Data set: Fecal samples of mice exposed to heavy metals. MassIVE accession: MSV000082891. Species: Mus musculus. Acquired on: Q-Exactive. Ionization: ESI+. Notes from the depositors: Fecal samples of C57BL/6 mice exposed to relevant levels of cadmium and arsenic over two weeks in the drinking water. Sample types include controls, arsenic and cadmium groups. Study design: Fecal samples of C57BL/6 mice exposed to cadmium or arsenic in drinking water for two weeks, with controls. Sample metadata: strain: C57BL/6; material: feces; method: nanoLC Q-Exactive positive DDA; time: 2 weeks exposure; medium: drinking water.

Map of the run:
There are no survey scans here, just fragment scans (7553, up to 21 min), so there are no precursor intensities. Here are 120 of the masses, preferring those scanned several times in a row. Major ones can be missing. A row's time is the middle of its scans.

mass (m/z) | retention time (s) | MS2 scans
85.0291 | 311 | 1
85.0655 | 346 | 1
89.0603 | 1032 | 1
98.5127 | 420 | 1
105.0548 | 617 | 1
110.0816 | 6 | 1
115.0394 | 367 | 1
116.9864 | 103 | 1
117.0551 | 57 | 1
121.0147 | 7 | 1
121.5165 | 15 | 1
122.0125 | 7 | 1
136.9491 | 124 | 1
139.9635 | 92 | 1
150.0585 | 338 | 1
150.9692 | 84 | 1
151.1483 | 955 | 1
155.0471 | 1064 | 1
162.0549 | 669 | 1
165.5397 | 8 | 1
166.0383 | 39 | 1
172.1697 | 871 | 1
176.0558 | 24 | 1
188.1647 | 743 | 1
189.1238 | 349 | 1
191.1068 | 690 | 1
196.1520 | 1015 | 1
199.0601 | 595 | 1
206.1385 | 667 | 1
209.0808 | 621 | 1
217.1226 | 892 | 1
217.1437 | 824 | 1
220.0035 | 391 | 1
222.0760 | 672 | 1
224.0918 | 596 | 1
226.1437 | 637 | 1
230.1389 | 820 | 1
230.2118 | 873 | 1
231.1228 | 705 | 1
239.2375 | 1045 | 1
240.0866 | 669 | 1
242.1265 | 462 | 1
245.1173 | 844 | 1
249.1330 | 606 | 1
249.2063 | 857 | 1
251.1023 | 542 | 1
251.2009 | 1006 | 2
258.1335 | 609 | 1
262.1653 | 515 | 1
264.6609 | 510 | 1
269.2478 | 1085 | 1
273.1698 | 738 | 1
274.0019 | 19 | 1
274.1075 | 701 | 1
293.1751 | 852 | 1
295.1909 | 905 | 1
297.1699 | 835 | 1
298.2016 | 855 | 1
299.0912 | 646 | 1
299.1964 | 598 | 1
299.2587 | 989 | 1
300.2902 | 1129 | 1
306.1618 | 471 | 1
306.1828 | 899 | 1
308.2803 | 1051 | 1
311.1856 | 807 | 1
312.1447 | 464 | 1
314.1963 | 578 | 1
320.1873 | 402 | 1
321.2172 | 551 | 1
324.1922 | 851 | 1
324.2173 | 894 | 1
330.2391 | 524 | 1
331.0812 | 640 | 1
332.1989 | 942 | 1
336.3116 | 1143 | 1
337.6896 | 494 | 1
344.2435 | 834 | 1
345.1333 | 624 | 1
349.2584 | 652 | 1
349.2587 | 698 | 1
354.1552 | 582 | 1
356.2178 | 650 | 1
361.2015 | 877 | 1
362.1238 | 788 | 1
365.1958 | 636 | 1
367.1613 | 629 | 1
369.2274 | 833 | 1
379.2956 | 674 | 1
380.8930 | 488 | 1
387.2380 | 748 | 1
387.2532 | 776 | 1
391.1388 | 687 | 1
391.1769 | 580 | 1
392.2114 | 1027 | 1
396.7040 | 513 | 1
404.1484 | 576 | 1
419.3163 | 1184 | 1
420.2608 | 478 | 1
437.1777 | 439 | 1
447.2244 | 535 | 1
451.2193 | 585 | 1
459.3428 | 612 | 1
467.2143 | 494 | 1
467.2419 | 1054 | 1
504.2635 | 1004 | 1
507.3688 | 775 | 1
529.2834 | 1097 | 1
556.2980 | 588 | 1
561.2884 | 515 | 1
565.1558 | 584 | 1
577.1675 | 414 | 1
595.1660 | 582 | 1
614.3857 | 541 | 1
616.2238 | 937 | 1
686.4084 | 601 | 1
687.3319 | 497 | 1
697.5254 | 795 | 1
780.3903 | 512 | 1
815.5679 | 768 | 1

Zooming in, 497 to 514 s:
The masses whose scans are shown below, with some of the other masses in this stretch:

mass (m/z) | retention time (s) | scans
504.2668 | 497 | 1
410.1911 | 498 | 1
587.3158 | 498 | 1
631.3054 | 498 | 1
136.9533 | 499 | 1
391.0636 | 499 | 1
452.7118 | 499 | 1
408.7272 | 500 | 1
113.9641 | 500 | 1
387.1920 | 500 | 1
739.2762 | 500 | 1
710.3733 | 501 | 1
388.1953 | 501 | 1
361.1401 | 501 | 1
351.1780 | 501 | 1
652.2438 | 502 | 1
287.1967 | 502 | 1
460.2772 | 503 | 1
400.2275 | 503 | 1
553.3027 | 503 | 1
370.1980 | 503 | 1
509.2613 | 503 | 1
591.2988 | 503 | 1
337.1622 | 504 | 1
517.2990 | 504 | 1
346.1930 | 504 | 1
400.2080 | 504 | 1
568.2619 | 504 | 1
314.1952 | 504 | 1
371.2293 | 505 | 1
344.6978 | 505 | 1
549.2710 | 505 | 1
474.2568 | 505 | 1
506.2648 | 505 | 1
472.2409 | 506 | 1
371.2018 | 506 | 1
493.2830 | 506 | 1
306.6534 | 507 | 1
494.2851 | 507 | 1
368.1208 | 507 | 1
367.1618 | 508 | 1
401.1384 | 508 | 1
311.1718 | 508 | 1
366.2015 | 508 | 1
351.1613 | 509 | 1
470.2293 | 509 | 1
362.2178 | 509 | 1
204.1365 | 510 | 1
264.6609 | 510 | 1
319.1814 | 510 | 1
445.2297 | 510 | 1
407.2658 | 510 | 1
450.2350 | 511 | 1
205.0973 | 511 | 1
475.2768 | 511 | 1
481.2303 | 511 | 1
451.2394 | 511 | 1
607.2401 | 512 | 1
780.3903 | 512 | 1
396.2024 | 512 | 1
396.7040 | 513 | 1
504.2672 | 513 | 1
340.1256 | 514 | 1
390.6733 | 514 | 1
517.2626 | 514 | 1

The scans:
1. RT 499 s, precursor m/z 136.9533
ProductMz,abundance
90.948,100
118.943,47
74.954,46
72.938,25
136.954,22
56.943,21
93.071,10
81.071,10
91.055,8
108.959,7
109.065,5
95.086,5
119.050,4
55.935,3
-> Likely inorganic or metal-containing ion.

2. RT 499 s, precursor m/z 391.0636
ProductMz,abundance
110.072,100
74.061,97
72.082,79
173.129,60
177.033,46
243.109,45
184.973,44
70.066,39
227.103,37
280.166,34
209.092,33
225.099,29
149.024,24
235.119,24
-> Fragments with one fitting formula: 110.072 C5H8N3+, 74.061 C3H8NO+, 72.082 C4H10N+, 70.066 C4H8N+. Often a marker: 110.072 (histidine immonium), 70.066 (proline immonium); isomers are possible. Formula: undetermined. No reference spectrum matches.

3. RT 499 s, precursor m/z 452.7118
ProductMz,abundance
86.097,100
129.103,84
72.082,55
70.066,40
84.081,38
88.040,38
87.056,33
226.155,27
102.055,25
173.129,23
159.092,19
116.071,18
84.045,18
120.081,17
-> Fragments with one fitting formula: 159.092 C10H11N2+, 120.081 C8H10N+, 116.071 C5H10NO2+, 102.055 C4H8NO2+, 88.040 C3H6NO2+, 87.056 C3H7N2O+, 86.097 C5H12N+, 84.081 C5H10N+, 84.045 C4H6NO+, 72.082 C4H10N+, 70.066 C4H8N+. Often a marker: 159.092 (tryptophan immonium), 120.081 (phenylalanine immonium), 84.081 (lysine or pipecolate immonium); isomers are possible. Formula: undetermined. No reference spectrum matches.

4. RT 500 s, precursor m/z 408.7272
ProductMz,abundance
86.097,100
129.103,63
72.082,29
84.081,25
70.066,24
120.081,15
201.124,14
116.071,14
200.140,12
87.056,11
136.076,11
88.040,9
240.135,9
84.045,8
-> Fragments with one fitting formula: 120.081 C8H10N+, 116.071 C5H10NO2+, 88.040 C3H6NO2+, 87.056 C3H7N2O+, 86.097 C5H12N+, 84.081 C5H10N+, 84.045 C4H6NO+, 72.082 C4H10N+, 70.066 C4H8N+. Often a marker: 120.081 (phenylalanine immonium), 84.081 (lysine or pipecolate immonium), 70.066 (proline immonium); isomers are possible. Formula: undetermined. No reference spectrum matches.

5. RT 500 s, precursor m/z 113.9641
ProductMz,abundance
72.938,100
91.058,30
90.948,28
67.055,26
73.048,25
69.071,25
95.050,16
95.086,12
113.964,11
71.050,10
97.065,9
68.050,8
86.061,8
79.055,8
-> Reads as iron adduct ion (FeC2H4NO+). A better scan would help confirm this.

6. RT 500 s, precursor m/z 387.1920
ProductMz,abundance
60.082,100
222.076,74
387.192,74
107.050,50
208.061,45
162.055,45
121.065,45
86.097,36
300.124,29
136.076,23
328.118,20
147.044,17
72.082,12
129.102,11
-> Likely formula C21H27N2O5 ([M]+, ion C21H27N2O5+).
Candidates for C21H27N2O5 [M]+, with the chance of each: C[N+](C)(C)C(Cc1ccc(O)cc1)C(=O)NC(Cc1ccc(O)cc1)C(=O)O (in silico) 22% | not listed 78%
Annotated peaks: 60.082: C3H10N+ | 72.082: C4H10N+ | 86.097: C5H12N+ | 107.050: C7H7O+ | 121.065: C8H9O+ | 129.102: C6H13N2O+ | 136.076: C8H10NO+ | 147.044: C9H7O2+ | 162.055: C9H8NO2+ | 208.061: C10H10NO4+ (C11H17NO lost) | 222.076: C11H12NO4+ (C10H15NO lost) | 300.124: C17H18NO4+ (C4H9NO lost) | 328.118: C18H18NO5+ (C3H9N lost) | 387.192: C21H27N2O5+ precursor

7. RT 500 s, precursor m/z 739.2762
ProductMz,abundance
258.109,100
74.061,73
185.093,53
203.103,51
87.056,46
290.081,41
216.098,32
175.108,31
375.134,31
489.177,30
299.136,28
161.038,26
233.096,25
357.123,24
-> Likely formula C27H46N8O12S2 ([M+H]+, ion C27H47N8O12S2+).
Annotated peaks: 74.061: C3H8NO+ | 87.056: C3H7N2O+ | 161.038: C5H9N2O2S+ | 175.108: C7H15N2O3+ | 185.093: C8H13N2O3+ | 203.103: C8H15N2O4+ | 216.098: C8H14N3O4+ | 258.109: C10H16N3O5+

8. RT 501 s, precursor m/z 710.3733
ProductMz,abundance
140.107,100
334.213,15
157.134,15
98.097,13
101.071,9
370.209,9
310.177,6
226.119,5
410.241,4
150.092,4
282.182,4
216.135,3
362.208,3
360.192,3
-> Fragments with one fitting formula: 101.071 C4H9N2O+, 98.097 C6H12N+. Formula: undetermined. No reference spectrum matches.

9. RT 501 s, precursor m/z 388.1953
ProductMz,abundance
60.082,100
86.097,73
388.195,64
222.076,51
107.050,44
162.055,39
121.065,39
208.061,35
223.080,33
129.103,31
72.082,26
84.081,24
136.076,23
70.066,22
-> Likely formula C21H27N2O5 ([M]+, ion C21H27N2O5+). The selected precursor is its M+1 isotope peak.

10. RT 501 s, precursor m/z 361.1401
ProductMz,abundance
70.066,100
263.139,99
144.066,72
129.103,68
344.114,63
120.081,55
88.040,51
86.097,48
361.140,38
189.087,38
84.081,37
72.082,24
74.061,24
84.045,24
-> Best ion formula, uncertain: C18H21N2O6+.
Annotated peaks: 70.066: C4H8N+ | 72.082: C4H10N+ | 74.061: C3H8NO+ | 84.045: C4H6NO+ | 84.081: C5H10N+ | 86.097: C5H12N+ | 88.040: C3H6NO2+ | 120.081: C8H10N+ | 129.103: C6H13N2O+ | 144.066: C6H10NO3+ | 189.087: C7H13N2O4+ (C11H8O2 lost) | 263.139: C14H19N2O3+ (C4H2O3 lost) | 344.114: C18H18NO6+ (NH3 lost) | 361.140: C18H21N2O6+ precursor

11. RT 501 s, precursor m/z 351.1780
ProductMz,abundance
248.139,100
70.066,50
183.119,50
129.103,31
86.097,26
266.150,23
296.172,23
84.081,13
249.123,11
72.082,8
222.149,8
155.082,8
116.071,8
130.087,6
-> Fragments with one fitting formula: 116.071 C5H10NO2+, 86.097 C5H12N+, 84.081 C5H10N+, 72.082 C4H10N+, 70.066 C4H8N+. Often a marker: 86.097 (leucine or isoleucine immonium), 70.066 (proline immonium); isomers are possible. Formula: undetermined. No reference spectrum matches.

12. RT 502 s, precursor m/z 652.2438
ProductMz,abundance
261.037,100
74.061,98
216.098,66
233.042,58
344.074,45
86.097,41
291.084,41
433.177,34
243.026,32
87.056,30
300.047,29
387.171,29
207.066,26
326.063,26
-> Fragments with one fitting formula: 87.056 C3H7N2O+, 86.097 C5H12N+, 74.061 C3H8NO+. Formula: undetermined. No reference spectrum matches.

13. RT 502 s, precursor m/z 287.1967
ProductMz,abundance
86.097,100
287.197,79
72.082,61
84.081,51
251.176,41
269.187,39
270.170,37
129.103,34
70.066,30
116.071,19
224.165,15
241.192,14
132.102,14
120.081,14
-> Likely formula C14H26N2O4 ([M+H]+, ion C14H27N2O4+).
Annotated peaks: 70.066: C4H8N+ | 72.082: C4H10N+ | 84.081: C5H10N+ | 86.097: C5H12N+ | 116.071: C5H10NO2+ (C9H17NO2 lost) | 120.081: C8H10N+ | 129.103: C6H13N2O+ (C8H14O3 lost) | 132.102: C6H14NO2+ (C8H13NO2 lost) | 224.165: C13H22NO2+ (CH5NO2 lost) | 241.192: C13H25N2O2+ (CH2O2 lost) | 251.176: C14H23N2O2+ (2 H2O lost) | 269.187: C14H25N2O3+ (H2O lost) | 270.170: C14H24NO4+ (NH3 lost) | 287.197: C14H27N2O4+ precursor

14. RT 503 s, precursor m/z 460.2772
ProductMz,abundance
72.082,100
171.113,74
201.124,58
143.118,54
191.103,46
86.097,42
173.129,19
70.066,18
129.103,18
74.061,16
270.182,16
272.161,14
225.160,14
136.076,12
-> Likely formula C20H37N5O7 ([M+H]+, ion C20H38N5O7+).
Annotated peaks: 70.066: C4H8N+ | 72.082: C4H10N+ | 74.061: C3H8NO+ | 86.097: C5H12N+ | 129.103: C6H13N2O+ | 136.076: C8H10NO+ | 143.118: C7H15N2O+ | 171.113: C8H15N2O2+ | 173.129: C8H17N2O2+ | 191.103: C7H15N2O4+ | 201.124: C9H17N2O3+ | 225.160: C12H21N2O2+ | 270.182: C13H24N3O3+ (C7H14N2O4 lost) | 272.161: C12H22N3O4+ (C8H16N2O3 lost)

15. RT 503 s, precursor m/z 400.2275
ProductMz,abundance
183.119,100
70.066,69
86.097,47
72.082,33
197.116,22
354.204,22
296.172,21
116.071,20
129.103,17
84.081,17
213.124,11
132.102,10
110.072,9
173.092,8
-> Best ion formula, uncertain: C18H31N4O6+. The selected precursor is its M+1 isotope peak.

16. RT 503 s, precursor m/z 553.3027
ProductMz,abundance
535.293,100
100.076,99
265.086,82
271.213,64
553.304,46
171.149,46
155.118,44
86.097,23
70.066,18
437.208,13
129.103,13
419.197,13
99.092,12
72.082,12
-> Mass differences fit H2O to 535.293. Fragments with one fitting formula: 100.076 C5H10NO+, 99.092 C5H11N2+, 86.097 C5H12N+, 72.082 C4H10N+, 70.066 C4H8N+. Often a marker: 86.097 (leucine or isoleucine immonium), 70.066 (proline immonium); isomers are possible. Candidate ion formulas, none certain: C30H41N4O6+, score 0.40. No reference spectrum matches.

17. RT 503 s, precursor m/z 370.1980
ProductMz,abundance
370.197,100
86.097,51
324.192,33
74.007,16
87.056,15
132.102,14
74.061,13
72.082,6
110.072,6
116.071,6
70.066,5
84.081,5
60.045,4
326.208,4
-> Best ion formula, uncertain: C17H28N3O6+. Another ion of the same compound would help confirm this.
Annotated peaks: 60.045: C2H6NO+ | 70.066: C4H8N+ | 72.082: C4H10N+ | 74.061: C3H8NO+ | 84.081: C5H10N+ | 86.097: C5H12N+ | 87.056: C3H7N2O+ | 110.072: C5H8N3+ | 116.071: C5H10NO2+ | 132.102: C6H14NO2+ | 324.192: C16H26N3O4+ (CH2O2 lost) | 326.208: C16H28N3O4+ (CO2 lost) | 370.197: C17H28N3O6+ precursor

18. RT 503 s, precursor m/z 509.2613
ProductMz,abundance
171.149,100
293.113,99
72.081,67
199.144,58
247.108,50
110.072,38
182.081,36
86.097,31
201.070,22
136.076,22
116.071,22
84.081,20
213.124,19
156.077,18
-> Likely formula C24H36N4O8 ([M+H]+, ion C24H37N4O8+).
Candidates for C24H36N4O8 [M+H]+, with the chance of each: CC(C)C(N)C(=O)NC(C(=O)NC(CCC(=O)O)C(=O)NC(Cc1ccc(O)cc1)C(=O)O)C(C)C (in silico) 12% | not listed 88%
Annotated peaks: 72.081: C4H10N+ | 84.081: C5H10N+ | 86.097: C5H12N+ | 110.072: C5H8N3+ | 116.071: C5H10NO2+ | 136.076: C8H10NO+ | 156.077: C6H10N3O2+ | 171.149: C9H19N2O+ | 182.081: C9H12NO3+ | 199.144: C10H19N2O2+ | 213.124: C10H17N2O3+ | 247.108: C13H15N2O3+ | 293.113: C14H17N2O5+

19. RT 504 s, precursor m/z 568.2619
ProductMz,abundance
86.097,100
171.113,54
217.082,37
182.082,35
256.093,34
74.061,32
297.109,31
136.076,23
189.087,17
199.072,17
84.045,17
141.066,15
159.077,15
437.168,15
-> Likely formula C25H37N5O10 ([M+H]+, ion C25H38N5O10+). Class: Polypeptides.
Candidates for C25H37N5O10 [M+H]+, with the chance of each: CCC(C)C(N)C(=O)NCC(=O)NC(C(=O)NC(CC(=O)O)C(=O)NC(Cc1ccc(O)cc1)C(=O)O)C(C)O (in silico) 15% | not listed 85%
Annotated peaks: 74.061: C3H8NO+ | 84.045: C4H6NO+ | 86.097: C5H12N+ | 136.076: C8H10NO+ | 141.066: C6H9N2O2+ | 159.077: C6H11N2O3+ | 171.113: C8H15N2O2+ | 182.082: C9H12NO3+ | 189.087: C7H13N2O4+ | 199.072: C8H11N2O4+ | 217.082: C8H13N2O5+ | 256.093: C10H14N3O5+ | 297.109: C13H17N2O6+ | 437.168: C19H25N4O8+ (C6H13NO2 lost)

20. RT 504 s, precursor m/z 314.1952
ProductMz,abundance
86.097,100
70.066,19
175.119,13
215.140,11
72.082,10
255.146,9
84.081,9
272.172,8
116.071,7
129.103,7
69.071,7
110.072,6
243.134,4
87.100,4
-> Fragments with one fitting formula: 116.071 C5H10NO2+, 110.072 C5H8N3+, 86.097 C5H12N+, 84.081 C5H10N+, 72.082 C4H10N+, 70.066 C4H8N+, 69.071 C5H9+. Often a marker: 86.097 (leucine or isoleucine immonium), 70.066 (proline immonium); isomers are possible. Formula: undetermined. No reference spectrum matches.

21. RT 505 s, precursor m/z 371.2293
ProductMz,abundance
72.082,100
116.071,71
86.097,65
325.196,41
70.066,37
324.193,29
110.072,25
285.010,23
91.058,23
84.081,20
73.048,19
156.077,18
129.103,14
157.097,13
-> Best ion formula, uncertain: C17H31N4O5+.
Annotated peaks: 70.066: C4H8N+ | 72.082: C4H10N+ | 84.081: C5H10N+ | 86.097: C5H12N+ | 110.072: C5H8N3+ | 116.071: C5H10NO2+ | 129.103: C6H13N2O+ | 156.077: C6H10N3O2+ | 157.097: C7H13N2O2+ | 324.193: C16H26N3O4+ (CH5NO lost)

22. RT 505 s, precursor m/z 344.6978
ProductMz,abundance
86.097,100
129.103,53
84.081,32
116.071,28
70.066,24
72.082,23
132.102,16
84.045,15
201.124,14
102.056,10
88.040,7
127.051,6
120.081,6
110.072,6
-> Fragments with one fitting formula: 127.051 C5H7N2O2+, 120.081 C8H10N+, 116.071 C5H10NO2+, 110.072 C5H8N3+, 102.056 C4H8NO2+, 88.040 C3H6NO2+, 86.097 C5H12N+, 84.081 C5H10N+, 84.045 C4H6NO+, 72.082 C4H10N+, 70.066 C4H8N+. Often a marker: 86.097 (leucine or isoleucine immonium), 84.081 (lysine or pipecolate immonium), 84.045 (glutamate or glutamine fragment); isomers are possible. Formula: undetermined. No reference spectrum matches.

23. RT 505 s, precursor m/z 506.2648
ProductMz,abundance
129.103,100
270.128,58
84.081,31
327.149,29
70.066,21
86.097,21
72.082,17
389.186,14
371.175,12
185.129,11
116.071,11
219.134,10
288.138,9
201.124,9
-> Likely formula C21H39N5O7S ([M+H]+, ion C21H40N5O7S+).
Annotated peaks: 70.066: C4H8N+ | 72.082: C4H10N+ | 84.081: C5H10N+ | 86.097: C5H12N+ | 116.071: C5H10NO2+ | 129.103: C6H13N2O+ | 185.129: C9H17N2O2+ | 201.124: C9H17N2O3+ | 219.134: C9H19N2O4+ | 288.138: C12H22N3O3S+ | 371.175: C16H27N4O4S+ (C5H13NO3 lost) | 389.186: C16H29N4O5S+ (C5H11NO2 lost)

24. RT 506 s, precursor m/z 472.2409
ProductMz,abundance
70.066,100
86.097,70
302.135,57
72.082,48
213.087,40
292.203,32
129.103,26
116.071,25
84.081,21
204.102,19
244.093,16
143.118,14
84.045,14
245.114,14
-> Likely formula C20H33N5O8 ([M+H]+, ion C20H34N5O8+).
Annotated peaks: 70.066: C4H8N+ | 72.082: C4H10N+ | 84.045: C4H6NO+ | 84.081: C5H10N+ | 86.097: C5H12N+ | 116.071: C5H10NO2+ | 129.103: C6H13N2O+ | 143.118: C7H15N2O+ | 204.102: C12H14NO2+ | 213.087: C9H13N2O4+ | 244.093: C9H14N3O5+ | 245.114: C10H17N2O5+ | 292.203: C16H26N3O2+ (C4H8N2O6 lost) | 302.135: C12H20N3O6+ (C8H14N2O2 lost)

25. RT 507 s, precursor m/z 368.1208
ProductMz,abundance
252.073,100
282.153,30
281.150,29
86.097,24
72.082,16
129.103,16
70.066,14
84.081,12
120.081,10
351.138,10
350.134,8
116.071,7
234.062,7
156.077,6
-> Likely formula C14H17N5O7 ([M+H]+, ion C14H18N5O7+).
Candidates for C14H17N5O7 [M+H]+, with the chance of each: O=C(O)CC(Nc1ncnc2c1ncn2C1CC(O)C(CO)O1)C(=O)O (in silico) 22% | not listed 78%
Annotated peaks: 70.066: C4H8N+ | 72.082: C4H10N+ | 84.081: C5H10N+ | 86.097: C5H12N+ | 116.071: C5H10NO2+ | 120.081: C8H10N+ | 129.103: C6H13N2O+ | 156.077: C6H10N3O2+ | 252.073: C9H10N5O4+ (C5H8O3 lost)

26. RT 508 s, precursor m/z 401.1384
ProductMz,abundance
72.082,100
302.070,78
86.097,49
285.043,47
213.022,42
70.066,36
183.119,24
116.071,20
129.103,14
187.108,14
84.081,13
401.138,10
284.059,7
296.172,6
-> Fragments with one fitting formula: 116.071 C5H10NO2+, 86.097 C5H12N+, 84.081 C5H10N+, 72.082 C4H10N+, 70.066 C4H8N+. Often a marker: 86.097 (leucine or isoleucine immonium), 70.066 (proline immonium); isomers are possible. Formula: undetermined. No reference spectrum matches. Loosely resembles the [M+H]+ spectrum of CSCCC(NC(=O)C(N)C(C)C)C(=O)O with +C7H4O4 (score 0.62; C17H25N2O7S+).

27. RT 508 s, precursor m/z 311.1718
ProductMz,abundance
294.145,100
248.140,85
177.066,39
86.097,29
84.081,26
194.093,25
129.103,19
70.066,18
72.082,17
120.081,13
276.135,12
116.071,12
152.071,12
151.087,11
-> The ion is C14H23N4O4+.
Annotated peaks: 70.066: C4H8N+ | 72.082: C4H10N+ | 84.081: C5H10N+ | 86.097: C5H12N+ | 116.071: C5H10NO2+ (C9H13N3O2 lost) | 120.081: C8H10N+ (C6H13N3O4 lost) | 129.103: C6H13N2O+ (C8H10N2O3 lost) | 151.087: C8H11N2O+ (C6H12N2O3 lost) | 152.071: C8H10NO2+ (C6H13N3O2 lost) | 177.066: C9H9N2O2+ (C5H14N2O2 lost) | 194.093: C9H12N3O2+ (C5H11NO2 lost) | 248.140: C13H18N3O2+ (CH5NO2 lost) | 276.135: C14H18N3O3+ (H2O + NH3 lost) | 294.145: C14H20N3O4+ (NH3 lost)

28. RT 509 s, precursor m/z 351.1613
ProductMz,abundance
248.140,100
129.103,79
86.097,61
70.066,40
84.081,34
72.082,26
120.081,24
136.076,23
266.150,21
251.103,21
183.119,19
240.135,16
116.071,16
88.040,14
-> Fragments with one fitting formula: 120.081 C8H10N+, 116.071 C5H10NO2+, 88.040 C3H6NO2+, 86.097 C5H12N+, 84.081 C5H10N+, 72.082 C4H10N+, 70.066 C4H8N+. Often a marker: 120.081 (phenylalanine immonium), 86.097 (leucine or isoleucine immonium), 84.081 (lysine or pipecolate immonium); isomers are possible. Formula: undetermined. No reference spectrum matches.

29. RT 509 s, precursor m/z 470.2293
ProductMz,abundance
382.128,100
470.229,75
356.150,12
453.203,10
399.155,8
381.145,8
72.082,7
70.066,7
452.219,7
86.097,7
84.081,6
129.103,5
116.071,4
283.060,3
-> Likely formula C25H31N3O6 ([M+H]+, ion C25H32N3O6+).
Annotated peaks: 70.066: C4H8N+ | 72.082: C4H10N+ | 84.081: C5H10N+ | 86.097: C5H12N+ | 116.071: C5H10NO2+ | 129.103: C6H13N2O+ | 356.150: C20H22NO5+ (C5H10N2O lost) | 381.145: C21H21N2O5+ (C4H11NO lost) | 382.128: C21H20NO6+ (C4H12N2 lost) | 399.155: C21H23N2O6+ (C4H9N lost) | 452.219: C25H30N3O5+ (H2O lost) | 453.203: C25H29N2O6+ (NH3 lost) | 470.229: C25H32N3O6+ precursor

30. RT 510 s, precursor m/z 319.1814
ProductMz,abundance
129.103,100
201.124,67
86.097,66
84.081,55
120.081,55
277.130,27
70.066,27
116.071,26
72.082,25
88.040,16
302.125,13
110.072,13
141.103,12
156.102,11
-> Fragments with one fitting formula: 120.081 C8H10N+, 116.071 C5H10NO2+, 110.072 C5H8N3+, 88.040 C3H6NO2+, 86.097 C5H12N+, 84.081 C5H10N+, 72.082 C4H10N+, 70.066 C4H8N+. Often a marker: 120.081 (phenylalanine immonium), 84.081 (lysine or pipecolate immonium), 70.066 (proline immonium); isomers are possible. Formula: undetermined. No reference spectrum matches.

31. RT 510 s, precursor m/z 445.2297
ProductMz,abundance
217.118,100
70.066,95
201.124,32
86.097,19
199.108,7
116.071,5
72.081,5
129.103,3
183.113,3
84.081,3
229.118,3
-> Likely formula C19H32N4O8 ([M+H]+, ion C19H33N4O8+).
Annotated peaks: 70.066: C4H8N+ | 72.081: C4H10N+ | 86.097: C5H12N+ | 116.071: C5H10NO2+ | 199.108: C9H15N2O3+ | 201.124: C9H17N2O3+ | 217.118: C9H17N2O4+

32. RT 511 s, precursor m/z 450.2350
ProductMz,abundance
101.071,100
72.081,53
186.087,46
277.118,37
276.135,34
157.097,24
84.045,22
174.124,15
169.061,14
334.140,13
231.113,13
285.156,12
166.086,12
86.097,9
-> Likely formula C21H31N5O6 ([M+H]+, ion C21H32N5O6+). Class: Polypeptides.
Candidates for C21H31N5O6 [M+H]+, with the chance of each: CC(C)C(N)C(=O)NCC(=O)NC(CCC(N)=O)C(=O)NC(Cc1ccccc1)C(=O)O (in silico) 22% | not listed 78%
Annotated peaks: 72.081: C4H10N+ | 84.045: C4H6NO+ | 86.097: C5H12N+ | 101.071: C4H9N2O+ | 157.097: C7H13N2O2+ | 166.086: C9H12NO2+ | 169.061: C7H9N2O3+ | 174.124: C7H16N3O2+ | 186.087: C7H12N3O3+ | 231.113: C13H15N2O2+ | 276.135: C14H18N3O3+ (C7H14N2O3 lost) | 285.156: C12H21N4O4+ (C9H11NO2 lost) | 334.140: C16H20N3O5+ (C5H12N2O lost)

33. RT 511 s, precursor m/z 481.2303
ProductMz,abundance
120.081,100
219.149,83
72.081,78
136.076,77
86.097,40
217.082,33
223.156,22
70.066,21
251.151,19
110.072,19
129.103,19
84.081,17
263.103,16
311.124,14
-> Fragments with one fitting formula: 120.081 C8H10N+, 110.072 C5H8N3+, 86.097 C5H12N+, 84.081 C5H10N+, 72.081 C4H10N+, 70.066 C4H8N+. Often a marker: 120.081 (phenylalanine immonium), 110.072 (histidine immonium), 86.097 (leucine or isoleucine immonium); isomers are possible. Candidate ion formulas, none certain: C22H33N4O8+, score 0.10. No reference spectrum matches.

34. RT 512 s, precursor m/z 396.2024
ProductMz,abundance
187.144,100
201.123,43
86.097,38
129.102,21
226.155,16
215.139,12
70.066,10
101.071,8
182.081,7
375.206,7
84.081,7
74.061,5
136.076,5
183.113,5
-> Fragments with one fitting formula: 101.071 C4H9N2O+, 86.097 C5H12N+, 84.081 C5H10N+, 74.061 C3H8NO+, 70.066 C4H8N+. Often a marker: 86.097 (leucine or isoleucine immonium); isomers are possible. Formula: undetermined. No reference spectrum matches.

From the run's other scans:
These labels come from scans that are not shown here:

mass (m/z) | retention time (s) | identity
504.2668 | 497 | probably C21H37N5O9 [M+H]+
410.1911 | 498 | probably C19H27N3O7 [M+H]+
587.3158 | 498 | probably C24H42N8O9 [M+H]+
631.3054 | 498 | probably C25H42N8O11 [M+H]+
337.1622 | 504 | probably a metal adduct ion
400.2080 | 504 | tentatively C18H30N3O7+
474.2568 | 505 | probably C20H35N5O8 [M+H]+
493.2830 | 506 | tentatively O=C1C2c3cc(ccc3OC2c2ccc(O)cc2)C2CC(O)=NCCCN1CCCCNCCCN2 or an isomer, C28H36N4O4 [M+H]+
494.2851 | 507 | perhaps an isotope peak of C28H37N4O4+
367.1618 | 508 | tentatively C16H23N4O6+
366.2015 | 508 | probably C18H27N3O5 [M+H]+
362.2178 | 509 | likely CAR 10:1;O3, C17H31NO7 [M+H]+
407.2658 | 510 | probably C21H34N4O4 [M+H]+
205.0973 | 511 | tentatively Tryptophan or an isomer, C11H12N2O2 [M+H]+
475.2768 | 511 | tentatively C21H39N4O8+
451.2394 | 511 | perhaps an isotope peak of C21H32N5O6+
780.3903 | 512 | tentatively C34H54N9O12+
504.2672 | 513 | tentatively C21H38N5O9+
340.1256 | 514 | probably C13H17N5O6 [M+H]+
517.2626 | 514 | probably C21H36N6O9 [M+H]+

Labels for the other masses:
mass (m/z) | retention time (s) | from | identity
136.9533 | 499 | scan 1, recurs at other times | probably an inorganic or metal-containing ion (perhaps background, or a peak's tail)
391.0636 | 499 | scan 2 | not assigned
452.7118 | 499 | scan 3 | not assigned
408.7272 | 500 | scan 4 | not assigned
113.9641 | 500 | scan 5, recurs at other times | probably an iron adduct ion (perhaps background, or a peak's tail)
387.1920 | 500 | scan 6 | probably C21H27N2O5 [M]+
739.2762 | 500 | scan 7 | probably C27H46N8O12S2 [M+H]+
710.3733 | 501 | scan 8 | not assigned
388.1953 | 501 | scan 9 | perhaps an isotope peak of C21H27N2O5+
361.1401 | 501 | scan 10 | tentatively C18H21N2O6+
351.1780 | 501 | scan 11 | not assigned
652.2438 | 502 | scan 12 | not assigned
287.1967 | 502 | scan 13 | probably C14H26N2O4 [M+H]+
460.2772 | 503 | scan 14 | probably C20H37N5O7 [M+H]+
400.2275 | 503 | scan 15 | perhaps an isotope peak of C18H31N4O6+
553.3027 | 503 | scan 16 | not assigned
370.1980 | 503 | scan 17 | tentatively C17H28N3O6+
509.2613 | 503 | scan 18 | probably C24H36N4O8 [M+H]+
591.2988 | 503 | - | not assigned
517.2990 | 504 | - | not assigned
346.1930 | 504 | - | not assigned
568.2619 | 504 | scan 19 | probably C25H37N5O10 [M+H]+
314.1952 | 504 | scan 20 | not assigned
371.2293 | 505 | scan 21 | tentatively C17H31N4O5+
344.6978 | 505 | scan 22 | not assigned
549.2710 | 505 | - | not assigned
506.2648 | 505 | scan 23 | probably C21H39N5O7S [M+H]+
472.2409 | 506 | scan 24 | probably C20H33N5O8 [M+H]+
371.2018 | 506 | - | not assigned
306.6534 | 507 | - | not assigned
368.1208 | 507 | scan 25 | probably C14H17N5O7 [M+H]+
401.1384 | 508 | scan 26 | not assigned
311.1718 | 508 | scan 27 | C14H23N4O4+
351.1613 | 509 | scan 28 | not assigned
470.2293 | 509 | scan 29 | probably C25H31N3O6 [M+H]+
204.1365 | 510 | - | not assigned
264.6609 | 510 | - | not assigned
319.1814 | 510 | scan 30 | not assigned
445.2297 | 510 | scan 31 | probably C19H32N4O8 [M+H]+
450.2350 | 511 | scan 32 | probably C21H31N5O6 [M+H]+
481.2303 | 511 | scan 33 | not assigned
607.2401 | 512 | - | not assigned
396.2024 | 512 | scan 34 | not assigned
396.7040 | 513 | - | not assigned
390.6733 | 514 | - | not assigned